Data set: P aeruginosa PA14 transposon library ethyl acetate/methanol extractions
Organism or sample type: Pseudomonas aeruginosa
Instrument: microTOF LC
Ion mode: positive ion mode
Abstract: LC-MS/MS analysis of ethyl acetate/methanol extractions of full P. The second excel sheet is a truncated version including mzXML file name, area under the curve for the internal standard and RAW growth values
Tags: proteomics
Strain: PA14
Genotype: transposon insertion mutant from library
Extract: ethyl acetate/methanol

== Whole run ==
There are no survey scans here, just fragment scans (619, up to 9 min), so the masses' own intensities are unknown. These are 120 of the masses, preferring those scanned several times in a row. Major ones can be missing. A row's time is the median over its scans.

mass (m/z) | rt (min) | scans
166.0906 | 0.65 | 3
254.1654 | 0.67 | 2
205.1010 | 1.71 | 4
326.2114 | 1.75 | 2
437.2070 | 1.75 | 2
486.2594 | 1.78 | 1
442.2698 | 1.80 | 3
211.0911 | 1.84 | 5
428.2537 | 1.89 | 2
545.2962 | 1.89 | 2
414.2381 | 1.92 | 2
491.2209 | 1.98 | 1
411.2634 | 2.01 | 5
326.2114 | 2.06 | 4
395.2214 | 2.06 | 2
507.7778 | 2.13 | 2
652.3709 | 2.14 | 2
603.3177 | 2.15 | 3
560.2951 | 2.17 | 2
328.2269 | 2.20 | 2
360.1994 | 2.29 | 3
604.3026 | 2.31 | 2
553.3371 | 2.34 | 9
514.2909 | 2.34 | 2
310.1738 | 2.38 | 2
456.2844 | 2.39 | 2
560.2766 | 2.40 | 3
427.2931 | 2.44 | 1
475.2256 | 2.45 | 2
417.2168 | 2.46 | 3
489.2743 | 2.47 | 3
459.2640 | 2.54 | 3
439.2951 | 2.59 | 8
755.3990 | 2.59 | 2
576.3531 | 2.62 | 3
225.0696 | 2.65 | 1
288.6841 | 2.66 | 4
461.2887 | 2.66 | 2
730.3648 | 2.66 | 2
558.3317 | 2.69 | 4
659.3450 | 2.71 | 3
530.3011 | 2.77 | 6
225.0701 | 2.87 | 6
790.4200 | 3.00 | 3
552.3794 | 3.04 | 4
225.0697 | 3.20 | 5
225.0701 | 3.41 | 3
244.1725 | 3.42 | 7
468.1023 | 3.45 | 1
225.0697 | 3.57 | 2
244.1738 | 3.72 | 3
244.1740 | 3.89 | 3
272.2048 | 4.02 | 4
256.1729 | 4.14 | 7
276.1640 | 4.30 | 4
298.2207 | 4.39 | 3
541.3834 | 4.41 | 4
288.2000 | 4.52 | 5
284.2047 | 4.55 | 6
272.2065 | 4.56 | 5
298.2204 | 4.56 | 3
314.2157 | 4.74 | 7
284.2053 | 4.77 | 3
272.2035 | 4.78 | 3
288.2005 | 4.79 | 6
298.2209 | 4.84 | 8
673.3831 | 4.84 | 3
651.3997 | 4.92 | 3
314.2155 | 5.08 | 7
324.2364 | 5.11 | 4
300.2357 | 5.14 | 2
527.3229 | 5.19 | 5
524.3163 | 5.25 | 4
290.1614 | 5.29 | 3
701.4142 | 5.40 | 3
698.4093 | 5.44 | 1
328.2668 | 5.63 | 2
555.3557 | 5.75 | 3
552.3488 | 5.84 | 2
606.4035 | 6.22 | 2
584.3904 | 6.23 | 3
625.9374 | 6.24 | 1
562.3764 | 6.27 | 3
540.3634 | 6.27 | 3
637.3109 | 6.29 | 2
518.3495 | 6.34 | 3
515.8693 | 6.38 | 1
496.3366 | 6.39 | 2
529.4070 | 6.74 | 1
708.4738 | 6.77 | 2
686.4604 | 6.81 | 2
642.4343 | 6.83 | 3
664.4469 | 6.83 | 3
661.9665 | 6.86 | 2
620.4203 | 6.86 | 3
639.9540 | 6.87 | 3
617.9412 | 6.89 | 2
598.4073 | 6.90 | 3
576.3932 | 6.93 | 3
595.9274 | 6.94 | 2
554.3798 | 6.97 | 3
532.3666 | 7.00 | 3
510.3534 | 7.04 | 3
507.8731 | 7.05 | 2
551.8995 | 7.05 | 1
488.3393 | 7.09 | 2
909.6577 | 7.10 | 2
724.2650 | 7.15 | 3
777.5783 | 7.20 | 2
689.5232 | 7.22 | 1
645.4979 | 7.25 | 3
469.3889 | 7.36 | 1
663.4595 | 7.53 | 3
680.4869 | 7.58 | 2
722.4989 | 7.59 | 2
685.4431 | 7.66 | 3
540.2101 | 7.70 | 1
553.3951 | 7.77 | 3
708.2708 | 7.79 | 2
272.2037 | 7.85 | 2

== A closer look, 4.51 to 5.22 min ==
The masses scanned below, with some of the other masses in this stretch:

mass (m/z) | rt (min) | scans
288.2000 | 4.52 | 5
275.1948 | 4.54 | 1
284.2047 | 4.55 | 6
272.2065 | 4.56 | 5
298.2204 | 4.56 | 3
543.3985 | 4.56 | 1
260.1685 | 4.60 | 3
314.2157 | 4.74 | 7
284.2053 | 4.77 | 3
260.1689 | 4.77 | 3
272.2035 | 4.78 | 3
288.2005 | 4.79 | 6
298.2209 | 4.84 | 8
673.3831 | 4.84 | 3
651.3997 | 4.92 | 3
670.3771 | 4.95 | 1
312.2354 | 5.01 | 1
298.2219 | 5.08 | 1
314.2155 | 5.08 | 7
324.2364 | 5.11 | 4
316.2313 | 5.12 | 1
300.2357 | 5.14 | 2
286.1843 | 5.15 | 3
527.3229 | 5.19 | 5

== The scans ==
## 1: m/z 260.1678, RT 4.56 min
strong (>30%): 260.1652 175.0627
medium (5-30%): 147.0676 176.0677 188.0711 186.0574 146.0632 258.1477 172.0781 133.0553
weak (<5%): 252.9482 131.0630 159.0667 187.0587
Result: Ion C16H22NO2+, likely [M+H]+ of C16H21NO2; structure open. (p = 0.75).
Peak formulas, by exact mass: 260.1652: C16H22NO2+ precursor; 188.0711: C11H10NO2+ (C5H12 lost)
Chance of each structure for C16H21NO2 [M+H]+: 2-heptyl-3-hydroxy-4(1H)-Quinolone, CCCCCCCc1nc2ccccc2c(O)c1O 0.38; other 0.62

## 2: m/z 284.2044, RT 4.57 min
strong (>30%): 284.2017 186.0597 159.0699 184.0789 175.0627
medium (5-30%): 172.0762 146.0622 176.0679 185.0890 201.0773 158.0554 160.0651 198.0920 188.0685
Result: Ion C19H26NO+, likely [M+H]+ of C19H25NO; structure open. Much of the strong signal is not assigned to this ion.

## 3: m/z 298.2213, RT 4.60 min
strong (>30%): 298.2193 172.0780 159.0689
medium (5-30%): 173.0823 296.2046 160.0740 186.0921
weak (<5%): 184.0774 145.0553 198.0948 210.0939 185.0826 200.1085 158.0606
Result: Tentatively CCCCCCCCC=CCc1cc(=O)c2ccccc2[nH]1 or a related isomer (C20H27NO, [M+H]+).

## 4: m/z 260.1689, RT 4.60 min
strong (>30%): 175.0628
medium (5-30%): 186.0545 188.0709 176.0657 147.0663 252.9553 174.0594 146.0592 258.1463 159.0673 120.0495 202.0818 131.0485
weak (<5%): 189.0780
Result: Ion C16H22NO2+, likely [M+H]+ of C16H21NO2; structure open. (p = 0.75).
Peak formulas, by exact mass: 188.0709: C11H10NO2+ (C5H12 lost); 146.0592: C9H8NO+ (C7H14O lost); 131.0485: C9H7O+ (C7H15NO lost)
Chance of each structure for C16H21NO2 [M+H]+: 2-heptyl-3-hydroxy-4(1H)-Quinolone, CCCCCCCc1nc2ccccc2c(O)c1O 0.24; other 0.76

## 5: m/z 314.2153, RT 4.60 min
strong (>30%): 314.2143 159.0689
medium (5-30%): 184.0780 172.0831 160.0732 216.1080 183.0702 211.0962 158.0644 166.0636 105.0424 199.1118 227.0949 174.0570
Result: Ion formula probably C20H28NO2+. A better scan would help confirm this.

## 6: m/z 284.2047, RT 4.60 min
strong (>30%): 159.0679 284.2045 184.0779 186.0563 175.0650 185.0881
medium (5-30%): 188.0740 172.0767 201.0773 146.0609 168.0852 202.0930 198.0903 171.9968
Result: Ion C19H26NO+, likely [M+H]+ of C19H25NO; structure open. Much of the strong signal is not assigned to this ion.

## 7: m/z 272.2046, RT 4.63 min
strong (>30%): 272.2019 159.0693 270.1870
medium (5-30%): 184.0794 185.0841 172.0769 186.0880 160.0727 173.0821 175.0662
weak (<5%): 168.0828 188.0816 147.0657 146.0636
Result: Ion formula probably C18H26NO+. A better scan would help confirm this.

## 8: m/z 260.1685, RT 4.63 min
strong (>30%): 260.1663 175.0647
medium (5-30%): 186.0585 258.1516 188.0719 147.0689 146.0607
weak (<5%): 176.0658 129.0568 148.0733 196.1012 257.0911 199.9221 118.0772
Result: Ion C16H22NO2+, likely [M+H]+ of C16H21NO2; structure open. (p = 0.76).
Peak formulas, by exact mass: 260.1663: C16H22NO2+ precursor; 188.0719: C11H10NO2+ (C5H12 lost); 146.0607: C9H8NO+ (C7H14O lost)
Chance of each structure for C16H21NO2 [M+H]+: 2-heptyl-3-hydroxy-4(1H)-Quinolone, CCCCCCCc1nc2ccccc2c(O)c1O 0.25; other 0.75

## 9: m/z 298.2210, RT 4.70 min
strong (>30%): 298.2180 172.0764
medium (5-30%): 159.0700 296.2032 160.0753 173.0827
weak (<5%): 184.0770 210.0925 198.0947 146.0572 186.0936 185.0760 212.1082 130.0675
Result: Tentatively CCCCCCCCC=CCc1cc(=O)c2ccccc2[nH]1 or a related isomer (C20H27NO, [M+H]+).

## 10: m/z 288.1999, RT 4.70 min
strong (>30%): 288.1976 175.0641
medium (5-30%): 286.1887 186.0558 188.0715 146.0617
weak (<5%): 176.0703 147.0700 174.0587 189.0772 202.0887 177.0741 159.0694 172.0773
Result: Probably not a sample metabolite as such: magnesium adduct ion, MgC14H29N2ONa+. (p = 0.58)

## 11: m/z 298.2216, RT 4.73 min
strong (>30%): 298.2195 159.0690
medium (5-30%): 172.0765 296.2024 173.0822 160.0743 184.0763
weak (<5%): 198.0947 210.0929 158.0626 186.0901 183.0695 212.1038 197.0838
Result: Tentatively CCCCCCCCC=CCc1cc(=O)c2ccccc2[nH]1 or a related isomer (C20H27NO, [M+H]+). (p = 0.51). Likely class: Quinolines and derivatives.
Peak formulas, by exact mass: 298.2195: C20H28NO+ precursor; 186.0901: C12H12NO+ (C8H16 lost); 184.0763: C12H10NO+ (C8H18 lost); 172.0765: C11H10NO+ (C9H18 lost)

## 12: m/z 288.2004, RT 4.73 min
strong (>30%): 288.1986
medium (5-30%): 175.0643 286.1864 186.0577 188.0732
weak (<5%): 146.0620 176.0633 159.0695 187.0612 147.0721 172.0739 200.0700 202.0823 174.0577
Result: Probably not a sample metabolite as such: magnesium adduct ion, MgC14H29N2ONa+. (p = 0.58)

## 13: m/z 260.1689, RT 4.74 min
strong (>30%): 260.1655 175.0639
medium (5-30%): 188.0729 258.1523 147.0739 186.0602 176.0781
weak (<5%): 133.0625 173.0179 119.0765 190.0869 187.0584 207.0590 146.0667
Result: Probably not a sample metabolite as such: calcium adduct ion, CaC15H26N+. A better scan would help confirm this. (p = 0.62)

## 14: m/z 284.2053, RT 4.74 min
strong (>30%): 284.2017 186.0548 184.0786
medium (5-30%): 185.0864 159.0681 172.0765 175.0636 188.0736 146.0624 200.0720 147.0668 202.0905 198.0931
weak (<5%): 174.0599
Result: Probably not a sample metabolite as such: calcium adduct ion, CaC13H30N3O+. (p = 0.91)

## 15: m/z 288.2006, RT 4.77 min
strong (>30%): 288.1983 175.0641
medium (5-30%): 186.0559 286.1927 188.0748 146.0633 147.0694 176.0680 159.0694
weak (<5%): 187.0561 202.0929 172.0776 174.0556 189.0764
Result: Probably not a sample metabolite as such: magnesium adduct ion, MgC14H29N2ONa+. (p = 0.58)

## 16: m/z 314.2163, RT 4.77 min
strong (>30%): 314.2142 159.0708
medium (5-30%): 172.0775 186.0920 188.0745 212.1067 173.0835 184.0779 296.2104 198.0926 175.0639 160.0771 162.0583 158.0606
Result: Ion C20H28NO2+, likely [M+H]+ of C20H27NO2; structure open.

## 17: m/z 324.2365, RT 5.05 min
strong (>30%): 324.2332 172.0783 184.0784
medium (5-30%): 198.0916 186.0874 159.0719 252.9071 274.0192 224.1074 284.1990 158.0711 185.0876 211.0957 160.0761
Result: Ion formula probably C22H30NO+. A better scan would help confirm this. Much of the strong signal is not assigned to this ion.

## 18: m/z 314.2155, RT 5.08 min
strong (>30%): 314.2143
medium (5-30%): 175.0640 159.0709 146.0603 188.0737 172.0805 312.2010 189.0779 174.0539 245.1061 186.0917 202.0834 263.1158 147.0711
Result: Composition C20H28NO2+; not identified further. A better scan would help confirm this.

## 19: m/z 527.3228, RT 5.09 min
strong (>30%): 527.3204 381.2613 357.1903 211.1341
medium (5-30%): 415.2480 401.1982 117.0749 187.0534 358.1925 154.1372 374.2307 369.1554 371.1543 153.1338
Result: Tentatively Rha-C10-C10, CCCCCCCC(CC(=O)O)OC(=O)CC(CCCCCCC)OC1OC(C)C(O)C(O)C1O or a related isomer (C26H48O9, [M+Na]+). A better scan would help confirm this. (p = 0.65).
Peak formulas, by exact mass: 527.3204: C26H48NaO9+ precursor; 381.2613: C20H38NaO5+ (C6H10O4 lost); 369.1554: C16H26NaO8+ (C10H22O lost); 211.1341: C12H19O3+

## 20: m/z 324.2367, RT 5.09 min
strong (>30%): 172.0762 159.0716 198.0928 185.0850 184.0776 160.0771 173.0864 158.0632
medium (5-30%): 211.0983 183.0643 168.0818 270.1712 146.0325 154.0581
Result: Ion formula probably C22H30NO+. (p = 0.75).
Peak formulas, by exact mass: 198.0928: C13H12NO+ (C9H18 lost); 184.0776: C12H10NO+ (C10H20 lost); 172.0762: C11H10NO+ (C11H20 lost); 168.0818: C12H10N+ (C10H20O lost)

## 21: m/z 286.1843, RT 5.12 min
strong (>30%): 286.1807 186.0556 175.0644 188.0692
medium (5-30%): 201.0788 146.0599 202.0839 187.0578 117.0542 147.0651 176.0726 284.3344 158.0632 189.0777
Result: Probably not a sample metabolite as such: calcium adduct ion, CaC15H29NNa+. (p = 0.79)

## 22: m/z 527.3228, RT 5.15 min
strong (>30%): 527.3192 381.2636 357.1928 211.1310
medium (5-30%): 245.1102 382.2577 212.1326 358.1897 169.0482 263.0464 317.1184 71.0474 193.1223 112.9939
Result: Tentatively Rha-C10-C10, CCCCCCCC(CC(=O)O)OC(=O)CC(CCCCCCC)OC1OC(C)C(O)C(O)C1O or a related isomer (C26H48O9, [M+Na]+). (p = 0.69). Likely class: Fatty Acyls. A better scan would help confirm this.
Peak formulas, by exact mass: 527.3192: C26H48NaO9+ precursor; 357.1928: C18H29O7+; 317.1184: C12H22NaO8+; 193.1223: C12H17O2+; 71.0474: C4H7O+

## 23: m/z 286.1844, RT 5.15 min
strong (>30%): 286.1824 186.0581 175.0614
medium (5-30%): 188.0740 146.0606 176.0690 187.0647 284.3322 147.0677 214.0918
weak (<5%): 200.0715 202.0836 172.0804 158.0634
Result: Probably not a sample metabolite as such: calcium adduct ion, CaC15H29NNa+. (p = 0.79)

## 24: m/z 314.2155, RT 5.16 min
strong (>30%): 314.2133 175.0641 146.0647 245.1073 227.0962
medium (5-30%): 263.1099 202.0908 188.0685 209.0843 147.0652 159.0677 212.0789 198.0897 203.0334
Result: Ion formula probably C20H28NO2+. A better scan would help confirm this.

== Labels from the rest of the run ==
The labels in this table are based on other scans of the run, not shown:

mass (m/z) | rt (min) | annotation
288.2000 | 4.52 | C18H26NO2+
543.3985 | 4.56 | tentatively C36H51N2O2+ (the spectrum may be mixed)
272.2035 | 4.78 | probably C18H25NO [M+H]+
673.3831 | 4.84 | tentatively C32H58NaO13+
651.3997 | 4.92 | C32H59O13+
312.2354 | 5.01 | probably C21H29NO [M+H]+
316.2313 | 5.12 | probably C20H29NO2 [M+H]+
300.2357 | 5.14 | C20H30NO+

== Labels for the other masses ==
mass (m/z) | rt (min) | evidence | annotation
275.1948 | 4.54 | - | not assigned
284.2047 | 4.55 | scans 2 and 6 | probably C19H25NO [M+H]+ (the spectrum may be mixed)
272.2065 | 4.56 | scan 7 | tentatively C18H26NO+
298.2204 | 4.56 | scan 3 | tentatively CCCCCCCCC=CCc1cc(=O)c2ccccc2[nH]1 or an isomer, C20H27NO [M+H]+
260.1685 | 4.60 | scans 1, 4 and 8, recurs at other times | probably C16H21NO2 [M+H]+ (perhaps background, or a peak's tail)
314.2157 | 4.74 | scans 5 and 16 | probably C20H27NO2 [M+H]+
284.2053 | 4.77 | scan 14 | probably a calcium adduct ion
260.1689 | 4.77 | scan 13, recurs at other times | probably a calcium adduct ion (perhaps background, or a peak's tail)
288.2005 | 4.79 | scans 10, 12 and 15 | probably a magnesium adduct ion
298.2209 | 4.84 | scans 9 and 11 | tentatively CCCCCCCCC=CCc1cc(=O)c2ccccc2[nH]1 or an isomer, C20H27NO [M+H]+
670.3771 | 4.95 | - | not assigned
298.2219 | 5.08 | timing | probably [M+H-H2O]+ of the molecule that gives 316.2313 (C20H29NO2)
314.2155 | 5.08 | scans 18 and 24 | probably C20H28NO2+
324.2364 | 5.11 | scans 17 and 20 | tentatively C22H30NO+ (the spectrum may be mixed)
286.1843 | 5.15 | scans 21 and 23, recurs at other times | probably a calcium adduct ion (perhaps background, or a peak's tail)
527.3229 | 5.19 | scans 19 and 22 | tentatively Rha-C10-C10 or an isomer, C26H48O9 [M+Na]+

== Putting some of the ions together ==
- At 5.12 min, 2 masses probably come from one molecule, C20H29NO2: 316.2313 [M+H]+ and 298.2219 [M+H-H2O]+.